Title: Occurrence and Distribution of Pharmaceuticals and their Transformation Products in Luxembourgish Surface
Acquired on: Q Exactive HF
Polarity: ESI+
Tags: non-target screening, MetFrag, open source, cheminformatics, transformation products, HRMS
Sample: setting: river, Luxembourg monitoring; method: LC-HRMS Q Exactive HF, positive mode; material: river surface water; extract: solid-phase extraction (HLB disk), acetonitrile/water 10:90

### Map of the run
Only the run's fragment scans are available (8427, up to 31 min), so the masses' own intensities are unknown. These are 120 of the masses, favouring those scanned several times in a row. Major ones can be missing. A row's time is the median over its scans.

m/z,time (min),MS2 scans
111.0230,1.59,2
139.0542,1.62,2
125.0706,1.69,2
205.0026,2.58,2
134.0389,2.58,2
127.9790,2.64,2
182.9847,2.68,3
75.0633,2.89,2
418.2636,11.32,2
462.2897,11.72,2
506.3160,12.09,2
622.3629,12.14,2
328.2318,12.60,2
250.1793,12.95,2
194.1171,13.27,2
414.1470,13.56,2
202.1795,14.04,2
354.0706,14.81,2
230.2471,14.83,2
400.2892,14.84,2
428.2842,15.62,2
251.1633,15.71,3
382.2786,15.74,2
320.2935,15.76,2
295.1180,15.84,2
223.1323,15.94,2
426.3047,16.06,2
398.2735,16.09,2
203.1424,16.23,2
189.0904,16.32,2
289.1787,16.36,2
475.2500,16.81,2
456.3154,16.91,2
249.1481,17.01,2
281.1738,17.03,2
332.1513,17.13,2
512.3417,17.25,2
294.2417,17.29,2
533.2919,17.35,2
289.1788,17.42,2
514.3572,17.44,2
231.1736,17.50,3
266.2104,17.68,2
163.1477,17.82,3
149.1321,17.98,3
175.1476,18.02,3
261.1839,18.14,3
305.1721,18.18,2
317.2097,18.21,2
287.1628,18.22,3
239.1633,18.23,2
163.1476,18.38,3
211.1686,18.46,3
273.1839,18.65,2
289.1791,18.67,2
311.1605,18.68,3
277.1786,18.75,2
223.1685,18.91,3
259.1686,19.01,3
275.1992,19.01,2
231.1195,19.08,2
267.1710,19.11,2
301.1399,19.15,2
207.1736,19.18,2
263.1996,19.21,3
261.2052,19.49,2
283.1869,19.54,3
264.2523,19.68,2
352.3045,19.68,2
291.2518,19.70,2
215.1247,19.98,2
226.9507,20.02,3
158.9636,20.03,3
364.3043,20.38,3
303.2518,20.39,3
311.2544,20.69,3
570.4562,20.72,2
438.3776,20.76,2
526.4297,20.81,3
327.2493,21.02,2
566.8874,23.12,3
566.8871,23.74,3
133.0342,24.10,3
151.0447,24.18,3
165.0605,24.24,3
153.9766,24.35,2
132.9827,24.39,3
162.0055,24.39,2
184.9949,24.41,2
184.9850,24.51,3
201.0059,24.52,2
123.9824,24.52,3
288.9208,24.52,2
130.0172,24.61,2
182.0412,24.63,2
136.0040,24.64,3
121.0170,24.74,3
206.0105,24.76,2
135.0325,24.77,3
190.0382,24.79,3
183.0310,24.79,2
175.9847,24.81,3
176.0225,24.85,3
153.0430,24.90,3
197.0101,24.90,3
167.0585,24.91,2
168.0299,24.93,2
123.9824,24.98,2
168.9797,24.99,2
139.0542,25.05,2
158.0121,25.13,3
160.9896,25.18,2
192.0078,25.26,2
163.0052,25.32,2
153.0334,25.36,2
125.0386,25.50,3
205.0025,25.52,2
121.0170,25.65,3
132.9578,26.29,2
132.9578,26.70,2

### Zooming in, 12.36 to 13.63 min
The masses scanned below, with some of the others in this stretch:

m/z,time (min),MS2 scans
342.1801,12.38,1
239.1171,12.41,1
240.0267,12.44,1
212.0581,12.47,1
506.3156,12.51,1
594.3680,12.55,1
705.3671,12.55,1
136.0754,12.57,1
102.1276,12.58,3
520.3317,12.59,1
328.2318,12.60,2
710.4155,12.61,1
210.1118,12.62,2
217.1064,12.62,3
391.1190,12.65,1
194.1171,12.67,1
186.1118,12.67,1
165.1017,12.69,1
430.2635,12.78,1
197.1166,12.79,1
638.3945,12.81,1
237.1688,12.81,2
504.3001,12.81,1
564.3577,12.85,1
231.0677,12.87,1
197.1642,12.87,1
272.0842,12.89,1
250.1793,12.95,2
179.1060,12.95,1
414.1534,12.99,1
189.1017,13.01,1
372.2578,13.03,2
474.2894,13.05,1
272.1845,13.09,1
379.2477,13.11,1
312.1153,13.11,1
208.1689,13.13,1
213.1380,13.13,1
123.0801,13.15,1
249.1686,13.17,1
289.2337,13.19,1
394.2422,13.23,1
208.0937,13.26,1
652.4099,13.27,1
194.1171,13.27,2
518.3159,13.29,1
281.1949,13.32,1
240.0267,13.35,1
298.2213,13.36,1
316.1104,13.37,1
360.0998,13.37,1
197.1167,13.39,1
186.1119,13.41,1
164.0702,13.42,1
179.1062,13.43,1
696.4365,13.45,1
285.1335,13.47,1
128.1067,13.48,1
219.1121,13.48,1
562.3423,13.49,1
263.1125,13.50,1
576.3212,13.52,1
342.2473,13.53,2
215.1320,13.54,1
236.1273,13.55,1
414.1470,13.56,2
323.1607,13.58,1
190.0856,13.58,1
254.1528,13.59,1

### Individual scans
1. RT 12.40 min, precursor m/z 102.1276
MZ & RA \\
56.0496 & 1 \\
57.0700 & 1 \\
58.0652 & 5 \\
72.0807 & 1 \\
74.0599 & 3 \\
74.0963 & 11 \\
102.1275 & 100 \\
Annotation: [M+H]+ of C6H15N, probably Triethylamine, CCN(CC)CC. Class: Organonitrogen compounds.
Ranked candidates for C6H15N [M+H]+: Triethylamine, CCN(CC)CC (76%); other (24%)
Fragment ions: 57.0700: C4H9+ (C2H7N lost); 58.0652: C3H8N+ (C3H8 lost); 72.0807: C4H10N+ (C2H6 lost); 74.0963: C4H12N+ (C2H4 lost); 102.1275: C6H16N+ precursor

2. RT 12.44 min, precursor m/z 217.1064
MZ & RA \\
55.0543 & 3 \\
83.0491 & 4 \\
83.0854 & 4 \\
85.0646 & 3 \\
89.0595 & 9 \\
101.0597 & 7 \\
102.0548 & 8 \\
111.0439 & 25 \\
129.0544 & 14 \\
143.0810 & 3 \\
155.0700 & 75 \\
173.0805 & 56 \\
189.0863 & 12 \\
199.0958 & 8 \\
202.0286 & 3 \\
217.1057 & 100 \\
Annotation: Composition C10H17O5+; not identified further.
Fragment ions: 83.0491: C5H7O+; 83.0854: C6H11+; 85.0646: C5H9O+; 89.0595: C4H9O2+; 101.0597: C5H9O2+; 111.0439: C6H7O2+; 129.0544: C6H9O3+ (C4H8O2 lost); 155.0700: C8H11O3+ (C2H6O2 lost); 173.0805: C8H13O4+ (C2H4O lost); 199.0958: C10H15O4+ (H2O lost); 217.1057: C10H17O5+ precursor

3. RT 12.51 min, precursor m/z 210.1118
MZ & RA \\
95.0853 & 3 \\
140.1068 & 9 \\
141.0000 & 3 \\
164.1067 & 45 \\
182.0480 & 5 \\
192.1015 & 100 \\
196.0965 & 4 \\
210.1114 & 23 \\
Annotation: C11H16NO3+; most likely C11H15NO3 as [M+H]+. No structure assigned.
Ranked candidates for C11H15NO3 [M+H]+: C=CC1C(O)OC=C2C(=O)N(C)CCC21 (12%); 1-methyl-2-oxo-1-azaspiro[4.5]dec-6-ene-9-carboxylic acid, CN1C(=O)CCC12C=CCC(C(=O)O)C2 (5%); other (83%)
Fragment ions: 140.1068: C8H14NO+ (C3H2O2 lost); 164.1067: C10H14NO+ (CH2O2 lost); 192.1015: C11H14NO2+ (H2O lost); 210.1114: C11H16NO3+ precursor

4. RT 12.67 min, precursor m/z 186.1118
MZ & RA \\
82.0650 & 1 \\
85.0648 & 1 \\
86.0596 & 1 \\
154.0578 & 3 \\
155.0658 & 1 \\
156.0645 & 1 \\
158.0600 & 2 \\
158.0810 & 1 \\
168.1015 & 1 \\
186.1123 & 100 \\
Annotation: C9H16NO3+; most likely C9H15NO3 as [M+H]+. No structure assigned.

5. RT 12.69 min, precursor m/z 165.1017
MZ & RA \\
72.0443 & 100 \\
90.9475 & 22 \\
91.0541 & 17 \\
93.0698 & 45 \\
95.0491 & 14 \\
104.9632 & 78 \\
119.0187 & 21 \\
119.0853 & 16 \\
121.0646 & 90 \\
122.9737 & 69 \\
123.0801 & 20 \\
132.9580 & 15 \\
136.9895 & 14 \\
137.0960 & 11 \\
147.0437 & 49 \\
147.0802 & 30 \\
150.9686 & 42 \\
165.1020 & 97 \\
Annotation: Best ion formula, uncertain: C9H13N2O+. A better scan would help confirm this.

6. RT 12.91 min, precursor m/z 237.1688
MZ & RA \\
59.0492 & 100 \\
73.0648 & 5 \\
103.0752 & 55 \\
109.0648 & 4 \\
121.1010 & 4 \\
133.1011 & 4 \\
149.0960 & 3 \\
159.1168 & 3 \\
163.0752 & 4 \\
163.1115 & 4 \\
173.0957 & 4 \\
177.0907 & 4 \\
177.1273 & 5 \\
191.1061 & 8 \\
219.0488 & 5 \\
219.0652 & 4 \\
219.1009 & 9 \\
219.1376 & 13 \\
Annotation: C11H25O5+; most likely C11H24O5 as [M+H]+. No structure assigned. Class: Organooxygen compounds.
Fragment ions: 59.0492: C3H7O+; 73.0648: C4H9O+; 103.0752: C5H11O2+; 121.1010: C9H13+

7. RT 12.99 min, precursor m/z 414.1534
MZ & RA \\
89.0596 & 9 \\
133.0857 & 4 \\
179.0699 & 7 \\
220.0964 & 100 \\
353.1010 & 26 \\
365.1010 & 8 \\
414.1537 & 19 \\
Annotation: Noscapine, C22H23NO7, [M+H]+, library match (level 2). SMILES COc1ccc2c(c1OC)C(=O)OC2C1c2c(cc3c(c2OC)OCO3)CCN1C.
Fragment ions: 179.0699: C10H11O3+; 220.0964: C12H14NO3+ (piece *C1c2c(cc3c(c2OC)OCO3)CCN1C); 353.1010: C20H17O6+ (C2H7NO lost); 365.1010: C21H17O6+; 414.1537: C22H24NO7+ precursor

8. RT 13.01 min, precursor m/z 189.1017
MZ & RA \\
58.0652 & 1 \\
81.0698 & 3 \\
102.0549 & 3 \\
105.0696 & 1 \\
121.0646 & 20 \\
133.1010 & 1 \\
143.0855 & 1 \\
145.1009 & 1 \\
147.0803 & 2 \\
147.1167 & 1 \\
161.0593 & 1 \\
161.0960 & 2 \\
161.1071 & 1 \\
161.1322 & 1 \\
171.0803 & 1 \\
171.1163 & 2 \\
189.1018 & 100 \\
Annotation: C11H13N2O+; most likely C11H12N2O as [M+H]+. No structure assigned.
Fragment ions: 81.0698: C6H9+; 121.0646: C8H9O+ (C3H4N2 lost); 133.1010: C10H13+ (CN2O lost); 147.0803: C10H11O+ (CH2N2 lost); 189.1018: C11H13N2O+ precursor

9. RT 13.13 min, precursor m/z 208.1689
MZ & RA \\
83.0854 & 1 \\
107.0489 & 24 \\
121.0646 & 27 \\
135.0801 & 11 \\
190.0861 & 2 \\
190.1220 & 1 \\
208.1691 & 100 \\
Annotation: Composition C13H22NO+; not identified further. Class: Benzene and substituted derivatives.
Fragment ions: 107.0489: C7H7O+; 121.0646: C8H9O+ (C5H13N lost); 135.0801: C9H11O+ (C4H11N lost); 208.1691: C13H22NO+ precursor

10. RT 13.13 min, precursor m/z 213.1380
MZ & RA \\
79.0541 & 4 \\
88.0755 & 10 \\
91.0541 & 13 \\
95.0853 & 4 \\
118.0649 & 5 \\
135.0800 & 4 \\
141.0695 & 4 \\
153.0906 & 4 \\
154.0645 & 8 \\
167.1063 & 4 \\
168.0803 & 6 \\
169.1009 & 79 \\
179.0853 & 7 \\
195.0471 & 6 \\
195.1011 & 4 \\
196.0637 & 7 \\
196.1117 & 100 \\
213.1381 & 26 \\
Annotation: C14H17N2+; most likely C14H16N2 as [M+H]+. No structure assigned.
Ranked candidates for C14H16N2 [M+H]+: 1,2-diphenylethane-1,2-diamine, NC(c1ccccc1)C(N)c1ccccc1 (33%); other (67%)
Fragment ions: 91.0541: C7H7+; 95.0853: C7H11+; 118.0649: C8H8N+ (C6H9N lost); 141.0695: C11H9+ (C3H8N2 lost); 154.0645: C11H8N+ (C3H9N lost); 168.0803: C12H10N+ (C2H7N lost); 169.1009: C13H13+ (CH4N2 lost); 196.1117: C14H14N+ (NH3 lost); 213.1381: C14H17N2+ precursor

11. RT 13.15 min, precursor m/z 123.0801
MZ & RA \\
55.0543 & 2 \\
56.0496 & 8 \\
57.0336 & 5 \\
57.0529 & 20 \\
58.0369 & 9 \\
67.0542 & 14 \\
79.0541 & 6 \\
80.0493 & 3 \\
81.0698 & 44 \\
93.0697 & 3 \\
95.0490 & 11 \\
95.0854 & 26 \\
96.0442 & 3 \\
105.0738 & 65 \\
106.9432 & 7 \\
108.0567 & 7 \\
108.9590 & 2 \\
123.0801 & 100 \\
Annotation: C8H11O+; most likely C8H10O as [M+H]+. No structure assigned.

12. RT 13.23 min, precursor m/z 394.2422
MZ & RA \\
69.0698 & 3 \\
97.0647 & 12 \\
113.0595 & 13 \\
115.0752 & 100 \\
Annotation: C18H36NO8+; most likely C18H32O8 as [M+NH4]+. No structure assigned.
Ranked candidates for C18H32O8 [M+NH4]+: CC1OC(OC2CCC(OC3C(O)CC(O)OC3C)OC2C)CCC1O (11%); other (89%)
Fragment ions: 97.0647: C6H9O+; 113.0595: C6H9O2+; 115.0752: C6H11O2+

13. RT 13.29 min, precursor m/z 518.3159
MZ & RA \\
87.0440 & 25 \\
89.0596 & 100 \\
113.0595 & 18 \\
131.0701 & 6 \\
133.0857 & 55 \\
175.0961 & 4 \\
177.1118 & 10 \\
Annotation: C22H48NO12+; most likely C22H44O12 as [M+NH4]+. No structure assigned.
Ranked candidates: COC(=O)CCOCCOCCOCCOCCOCCOCCOCCOCCOCCO as [M+NH4]+ (10%); OCCOCCOCCOCCOCCOC=COCCOCCOCCOCCOCCO as [M+NH4]+ (in silico) (7%); NOCCOCCOCCOCCOCCOCCOCCOCCOCCOCCOCCO as [M+H]+ (3%); other (80%)
Fragment ions: 87.0440: C4H7O2+; 89.0596: C4H9O2+; 113.0595: C6H9O2+; 131.0701: C6H11O3+; 133.0857: C6H13O3+; 175.0961: C8H15O4+; 177.1118: C8H17O4+

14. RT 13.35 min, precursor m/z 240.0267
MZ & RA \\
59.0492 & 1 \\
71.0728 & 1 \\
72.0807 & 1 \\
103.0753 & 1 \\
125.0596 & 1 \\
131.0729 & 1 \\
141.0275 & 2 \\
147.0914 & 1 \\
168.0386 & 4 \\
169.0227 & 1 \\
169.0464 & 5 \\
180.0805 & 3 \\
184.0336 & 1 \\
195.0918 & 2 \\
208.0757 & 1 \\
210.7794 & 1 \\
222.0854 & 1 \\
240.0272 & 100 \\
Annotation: Low-mass fragments fit 72.0807 C4H10N+, 59.0492 C3H7O+.

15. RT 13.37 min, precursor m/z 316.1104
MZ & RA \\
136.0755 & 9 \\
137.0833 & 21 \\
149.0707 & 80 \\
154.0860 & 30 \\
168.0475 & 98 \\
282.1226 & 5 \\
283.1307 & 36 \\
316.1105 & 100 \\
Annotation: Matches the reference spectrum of Omeprazole 4-desmethylthioether. Formula C16H17N3O2S, ion [M+H]+, structure COc1ccc2[nH]c(SCc3ncc(C)c(O)c3C)nc2c1. Regioisomers cannot be ruled out by MS2. Belongs to Organoheterocyclic compounds / Benzimidazoles.
Fragment ions: 136.0755: C8H10NO+ (piece *Cc1ncc(C)c(O)c1C); 137.0833: C8H11NO+•; 149.0707: C8H9N2O+ (piece *c1nc2cc(OC)ccc2[nH]1); 168.0475: C8H10NOS+ (piece *SCc1ncc(C)c(O)c1C); 282.1226: C16H16N3O2+ (H2S lost); 283.1307: C16H17N3O2+•; 316.1105: C16H18N3O2S+ precursor

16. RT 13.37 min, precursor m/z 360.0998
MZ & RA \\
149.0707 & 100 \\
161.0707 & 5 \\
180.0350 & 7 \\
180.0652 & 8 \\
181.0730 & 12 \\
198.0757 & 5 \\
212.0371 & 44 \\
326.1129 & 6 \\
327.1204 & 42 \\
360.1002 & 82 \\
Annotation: Level 2: Omeprazole sulfide 5-carboxylic acid | C17H17N3O4S | [M+H]+ | COc1ccc2[nH]c(SCc3ncc(C(=O)O)c(OC)c3C)nc2c1 Regioisomers cannot be ruled out by MS2.
Fragment ions: 149.0707: C8H9N2O+ (piece *c1nc2cc(OC)ccc2[nH]1); 161.0707: C9H9N2O+; 180.0652: C9H10NO3+ (piece *Cc1ncc(C(=O)O)c(OC)c1C); 181.0730: C9H11NO3+•; 212.0371: C9H10NO3S+ (piece *SCc1ncc(C(=O)O)c(OC)c1C); 326.1129: C17H16N3O4+ (H2S lost); 327.1204: C17H17N3O4+•; 360.1002: C17H18N3O4S+ precursor

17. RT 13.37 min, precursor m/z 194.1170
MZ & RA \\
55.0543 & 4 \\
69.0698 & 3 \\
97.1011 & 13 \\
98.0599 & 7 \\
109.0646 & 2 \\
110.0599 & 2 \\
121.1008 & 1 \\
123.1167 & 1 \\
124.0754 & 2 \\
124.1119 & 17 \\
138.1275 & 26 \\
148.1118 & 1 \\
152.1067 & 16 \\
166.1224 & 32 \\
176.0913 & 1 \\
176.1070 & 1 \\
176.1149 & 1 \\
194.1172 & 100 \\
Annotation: Composition C11H16NO2+; not identified further.
Fragment ions: 55.0543: C4H7+; 69.0698: C5H9+; 97.1011: C7H13+ (C4H3NO2 lost); 98.0599: C5H8NO+ (C6H8O lost); 109.0646: C7H9O+ (C4H7NO lost); 110.0599: C6H8NO+ (C5H8O lost); 124.0754: C7H10NO+ (C4H6O lost); 124.1119: C8H14N+ (C3H2O2 lost); 138.1275: C9H16N+ (C2O2 lost); 148.1118: C10H14N+ (CH2O2 lost); 152.1067: C9H14NO+ (C2H2O lost); 166.1224: C10H16NO+ (CO lost); 194.1172: C11H16NO2+ precursor

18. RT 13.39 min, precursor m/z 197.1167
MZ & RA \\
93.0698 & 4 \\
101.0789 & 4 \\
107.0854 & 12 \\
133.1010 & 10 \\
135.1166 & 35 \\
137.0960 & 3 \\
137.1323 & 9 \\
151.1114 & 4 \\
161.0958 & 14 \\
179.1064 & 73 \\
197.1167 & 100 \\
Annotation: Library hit: Loliolide; C11H16O3; [M+H]+; CC1(C)CC(O)CC2(C)OC(=O)C=C12.
Fragment ions: 93.0698: C7H9+; 107.0854: C8H11+ (C3H6O3 lost); 133.1010: C10H13+ (CH2O2 + H2O lost); 135.1166: C10H15+ (CH2O3 lost); 137.0960: C9H13O+ (C2H4O2 lost); 151.1114: C10H15O+ (CH2O2 lost); 161.0958: C11H13O+ (2 H2O lost); 179.1064: C11H15O2+ (H2O lost); 197.1167: C11H17O3+ precursor

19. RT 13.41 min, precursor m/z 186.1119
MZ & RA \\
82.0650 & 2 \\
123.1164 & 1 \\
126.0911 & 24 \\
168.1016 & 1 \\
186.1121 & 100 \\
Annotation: C9H16NO3+; most likely C9H15NO3 as [M+H]+. No structure assigned.
Ranked candidates for C9H15NO3 [M+H]+: methyl 3-hydroxy-1-azabicyclo[2.2.2]octane-3-carboxylate, COC(=O)C1(O)CN2CCC1CC2 (29%); 2-(1-acetylpiperidin-4-yl)acetic acid, CC(=O)N1CCC(CC(=O)O)CC1 (8%); Bao gong teng A, CC(=O)OC1CC2NC1CCC2O (5%); other (58%)
Fragment ions: 82.0650: C5H8N+; 126.0911: C7H12NO+ (C2H4O2 lost); 186.1121: C9H16NO3+ precursor

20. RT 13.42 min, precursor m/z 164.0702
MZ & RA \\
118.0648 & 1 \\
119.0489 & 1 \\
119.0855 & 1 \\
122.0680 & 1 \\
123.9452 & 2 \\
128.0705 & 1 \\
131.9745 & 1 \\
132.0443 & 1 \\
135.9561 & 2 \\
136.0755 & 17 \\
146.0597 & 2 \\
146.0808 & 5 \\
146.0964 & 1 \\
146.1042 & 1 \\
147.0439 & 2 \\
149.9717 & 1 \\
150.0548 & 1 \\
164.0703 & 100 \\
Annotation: Composition C9H10NO2+; not identified further.
Fragment ions: 118.0648: C8H8N+ (CH2O2 lost); 119.0489: C8H7O+ (CH3NO lost); 132.0443: C8H6NO+ (CH4O lost); 136.0755: C8H10NO+ (CO lost); 146.0597: C9H8NO+ (H2O lost); 147.0439: C9H7O2+ (NH3 lost); 150.0548: C8H8NO2+ (CH2 lost); 164.0703: C9H10NO2+ precursor

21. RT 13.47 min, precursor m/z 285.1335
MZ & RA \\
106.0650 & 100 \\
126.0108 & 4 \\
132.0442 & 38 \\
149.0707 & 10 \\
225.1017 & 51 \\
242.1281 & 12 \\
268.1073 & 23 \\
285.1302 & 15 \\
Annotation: Best ion formula, uncertain: C15H17N4O2+.
Ranked candidates for C15H16N4O2 [M+H]+: NC(=O)Nc1ccc(Cc2ccc(NC(N)=O)cc2)cc1 (34%); other (66%)
Fragment ions: 106.0650: C7H8N+; 132.0442: C8H6NO+; 149.0707: C8H9N2O+; 225.1017: C14H13N2O+ (CH4N2O lost); 242.1281: C14H16N3O+ (HNCO lost); 268.1073: C15H14N3O2+ (NH3 lost)

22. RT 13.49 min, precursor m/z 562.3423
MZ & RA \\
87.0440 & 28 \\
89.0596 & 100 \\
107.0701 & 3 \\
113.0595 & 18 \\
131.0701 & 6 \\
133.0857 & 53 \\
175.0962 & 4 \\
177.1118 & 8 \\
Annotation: C24H52NO13+; most likely C24H48O13 as [M+NH4]+. No structure assigned.
Ranked candidates for C24H48O13 [M+NH4]+: COC(=O)CCOCCOCCOCCOCCOCCOCCOCCOCCOCCOCCO (40%); O=C(O)CCCOCCOCCOCCOCCOCCOCCOCCOCCOCCOCCO (in silico) (4%); other (56%)
Fragment ions: 87.0440: C4H7O2+; 89.0596: C4H9O2+; 113.0595: C6H9O2+; 131.0701: C6H11O3+; 133.0857: C6H13O3+; 177.1118: C8H17O4+

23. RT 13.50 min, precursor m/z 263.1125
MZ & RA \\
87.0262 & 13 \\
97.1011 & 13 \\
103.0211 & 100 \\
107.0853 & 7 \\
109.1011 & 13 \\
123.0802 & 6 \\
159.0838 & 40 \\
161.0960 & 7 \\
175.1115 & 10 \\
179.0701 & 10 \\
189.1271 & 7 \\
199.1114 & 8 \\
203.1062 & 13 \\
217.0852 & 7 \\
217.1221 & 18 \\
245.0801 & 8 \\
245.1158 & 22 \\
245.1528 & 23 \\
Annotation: Low-mass fragments fit 97.1011 C7H13+.

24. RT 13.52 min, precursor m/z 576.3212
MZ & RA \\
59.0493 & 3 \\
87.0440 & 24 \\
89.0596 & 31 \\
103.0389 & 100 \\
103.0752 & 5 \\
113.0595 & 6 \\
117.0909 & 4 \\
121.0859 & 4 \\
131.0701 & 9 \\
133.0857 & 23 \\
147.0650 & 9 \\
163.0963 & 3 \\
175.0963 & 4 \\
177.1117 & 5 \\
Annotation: C24H50NO14+; most likely C24H46O14 as [M+NH4]+. No structure assigned. Class: Carboxylic acids and derivatives.
Ranked candidates for C24H46O14 [M+NH4]+: COC(=O)CCOCCOCCOCCOCCOCCOCCOCCOCCOCCOCC(=O)O (27%); O=CCOCCOCCOCCOCCOCCOCCOCCOCCOCCOCCOCC(=O)O (14%); CC(=O)OCCOCCOCCOCCOCCOCCOCCOCCOCCOCCOCC(=O)O (14%); COC(=O)COCCOCCOCCOCCOCCOCCOCCOCCOCCOCC(=O)OC (4%); other (41%)
Fragment ions: 87.0440: C4H7O2+; 89.0596: C4H9O2+; 103.0389: C4H7O3+; 103.0752: C5H11O2+; 113.0595: C6H9O2+; 131.0701: C6H11O3+; 133.0857: C6H13O3+; 147.0650: C6H11O4+; 177.1117: C8H17O4+

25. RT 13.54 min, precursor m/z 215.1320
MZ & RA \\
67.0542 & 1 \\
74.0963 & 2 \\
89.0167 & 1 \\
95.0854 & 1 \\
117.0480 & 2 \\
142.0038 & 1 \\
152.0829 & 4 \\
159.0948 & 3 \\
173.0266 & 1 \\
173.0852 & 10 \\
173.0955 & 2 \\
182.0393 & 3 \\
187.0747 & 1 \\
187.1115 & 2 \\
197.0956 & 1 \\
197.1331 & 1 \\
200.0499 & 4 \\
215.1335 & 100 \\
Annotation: Neutral losses: C3H6 to 173.0852. Low-mass fragments fit 95.0854 C7H11+, 74.0963 C4H12N+, 67.0542 C5H7+.

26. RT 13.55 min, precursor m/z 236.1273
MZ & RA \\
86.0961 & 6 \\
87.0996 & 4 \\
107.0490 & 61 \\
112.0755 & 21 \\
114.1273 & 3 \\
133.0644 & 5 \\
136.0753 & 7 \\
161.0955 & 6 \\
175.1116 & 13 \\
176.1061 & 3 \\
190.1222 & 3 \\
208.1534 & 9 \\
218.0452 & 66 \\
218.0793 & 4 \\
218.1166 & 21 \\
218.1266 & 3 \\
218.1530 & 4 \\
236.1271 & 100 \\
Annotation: C13H18NO3+; most likely C13H17NO3 as [M+H]+. No structure assigned.
Fragment ions: 86.0961: C5H12N+; 107.0490: C7H7O+; 112.0755: C6H10NO+; 133.0644: C9H9O+; 136.0753: C8H10NO+; 161.0955: C11H13O+ (C2H5NO2 lost); 175.1116: C12H15O+ (CH3NO2 lost); 176.1061: C11H14NO+ (C2H4O2 lost); 190.1222: C12H16NO+ (CH2O2 lost); 218.1166: C13H16NO2+ (H2O lost); 236.1271: C13H18NO3+ precursor

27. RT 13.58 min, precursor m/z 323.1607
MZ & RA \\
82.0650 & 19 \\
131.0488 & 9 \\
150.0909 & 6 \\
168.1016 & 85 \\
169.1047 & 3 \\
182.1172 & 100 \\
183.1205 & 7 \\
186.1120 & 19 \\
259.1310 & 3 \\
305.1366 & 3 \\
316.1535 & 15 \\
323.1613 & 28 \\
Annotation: Low-mass fragments fit 82.0650 C5H8N+. Candidate ion formulas, none certain: C16H23N2O5+ 0.10.

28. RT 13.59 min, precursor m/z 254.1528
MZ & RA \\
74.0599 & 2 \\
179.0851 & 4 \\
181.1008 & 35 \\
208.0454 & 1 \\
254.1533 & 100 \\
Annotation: Composition C17H20NO+; not identified further.
Fragment ions: 74.0599: C3H8NO+; 179.0851: C14H11+ (C3H9NO lost); 181.1008: C14H13+ (C3H7NO lost); 254.1533: C17H20NO+ precursor

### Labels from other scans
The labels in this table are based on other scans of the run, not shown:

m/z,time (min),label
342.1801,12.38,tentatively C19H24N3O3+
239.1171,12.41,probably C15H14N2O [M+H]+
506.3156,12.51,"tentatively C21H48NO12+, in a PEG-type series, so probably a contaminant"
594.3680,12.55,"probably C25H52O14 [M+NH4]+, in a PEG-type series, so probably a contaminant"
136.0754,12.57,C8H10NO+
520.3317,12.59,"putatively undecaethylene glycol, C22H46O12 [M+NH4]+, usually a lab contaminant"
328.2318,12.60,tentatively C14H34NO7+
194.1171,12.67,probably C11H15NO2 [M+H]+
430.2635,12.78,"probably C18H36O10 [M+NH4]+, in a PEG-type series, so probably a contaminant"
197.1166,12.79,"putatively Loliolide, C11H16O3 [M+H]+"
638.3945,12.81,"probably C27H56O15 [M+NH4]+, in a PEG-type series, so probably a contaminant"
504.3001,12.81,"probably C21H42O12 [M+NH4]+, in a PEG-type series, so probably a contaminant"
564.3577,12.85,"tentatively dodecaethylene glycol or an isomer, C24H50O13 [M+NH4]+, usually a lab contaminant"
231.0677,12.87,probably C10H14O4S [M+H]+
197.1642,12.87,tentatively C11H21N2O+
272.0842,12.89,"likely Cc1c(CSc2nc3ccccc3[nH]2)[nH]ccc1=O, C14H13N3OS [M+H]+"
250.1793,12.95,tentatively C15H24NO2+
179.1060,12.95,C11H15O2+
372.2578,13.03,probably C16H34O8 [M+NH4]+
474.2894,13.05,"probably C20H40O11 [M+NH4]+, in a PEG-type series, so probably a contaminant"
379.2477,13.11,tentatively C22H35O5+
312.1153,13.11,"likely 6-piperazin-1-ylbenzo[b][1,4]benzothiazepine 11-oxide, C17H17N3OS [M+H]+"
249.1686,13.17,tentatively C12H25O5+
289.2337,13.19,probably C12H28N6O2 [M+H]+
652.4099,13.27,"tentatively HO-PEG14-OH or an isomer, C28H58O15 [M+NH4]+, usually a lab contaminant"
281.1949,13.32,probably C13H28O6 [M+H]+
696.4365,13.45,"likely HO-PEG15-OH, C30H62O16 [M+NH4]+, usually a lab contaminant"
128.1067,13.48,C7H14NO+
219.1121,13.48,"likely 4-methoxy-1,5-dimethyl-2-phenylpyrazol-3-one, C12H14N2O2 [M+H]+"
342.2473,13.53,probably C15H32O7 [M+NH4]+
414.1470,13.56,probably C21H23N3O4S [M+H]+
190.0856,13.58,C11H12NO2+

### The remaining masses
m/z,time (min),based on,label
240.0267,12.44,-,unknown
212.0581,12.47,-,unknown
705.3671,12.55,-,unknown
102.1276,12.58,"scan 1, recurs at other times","likely Triethylamine, C6H15N [M+H]+, usually a lab contaminant (perhaps background, or a peak's tail)"
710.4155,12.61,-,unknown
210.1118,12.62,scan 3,probably C11H15NO3 [M+H]+
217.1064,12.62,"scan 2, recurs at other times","C10H17O5+ (perhaps background, or a peak's tail)"
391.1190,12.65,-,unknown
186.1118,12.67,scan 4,probably C9H15NO3 [M+H]+
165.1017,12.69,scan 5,tentatively C9H13N2O+
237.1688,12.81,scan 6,probably C11H24O5 [M+H]+
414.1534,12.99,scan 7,"putatively Noscapine, C22H23NO7 [M+H]+"
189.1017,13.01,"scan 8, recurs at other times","probably C11H12N2O [M+H]+ (perhaps background, or a peak's tail)"
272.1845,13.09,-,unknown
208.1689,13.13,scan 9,C13H22NO+
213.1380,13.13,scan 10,probably C14H16N2 [M+H]+
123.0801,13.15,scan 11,probably C8H10O [M+H]+
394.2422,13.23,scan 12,probably C18H32O8 [M+NH4]+
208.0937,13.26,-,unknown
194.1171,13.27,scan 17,C11H16NO2+
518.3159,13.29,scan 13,"probably C22H44O12 [M+NH4]+, in a PEG-type series, so probably a contaminant"
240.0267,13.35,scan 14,unknown
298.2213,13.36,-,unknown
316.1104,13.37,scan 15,"putatively Omeprazole 4-desmethylthioether, C16H17N3O2S [M+H]+"
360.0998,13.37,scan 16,"putatively Omeprazole sulfide 5-carboxylic acid, C17H17N3O4S [M+H]+"
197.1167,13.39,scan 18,"putatively Loliolide, C11H16O3 [M+H]+"
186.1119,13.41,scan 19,probably C9H15NO3 [M+H]+
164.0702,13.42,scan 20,C9H10NO2+
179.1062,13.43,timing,probably [M+H-H2O]+ of the molecule that gives 197.1167 (putatively Loliolide)
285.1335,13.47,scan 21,tentatively C15H17N4O2+
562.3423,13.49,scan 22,"probably C24H48O13 [M+NH4]+, in a PEG-type series, so probably a contaminant"
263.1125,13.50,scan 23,unknown
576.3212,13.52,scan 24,probably C24H46O14 [M+NH4]+
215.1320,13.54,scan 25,unknown
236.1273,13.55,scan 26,probably C13H17NO3 [M+H]+
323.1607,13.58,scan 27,unknown
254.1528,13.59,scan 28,C17H20NO+

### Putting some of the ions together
- At 13.39 min, 2 masses probably come from one molecule, putatively Loliolide (C11H16O3): 197.1167 [M+H]+ and 179.1062 [M+H-H2O]+.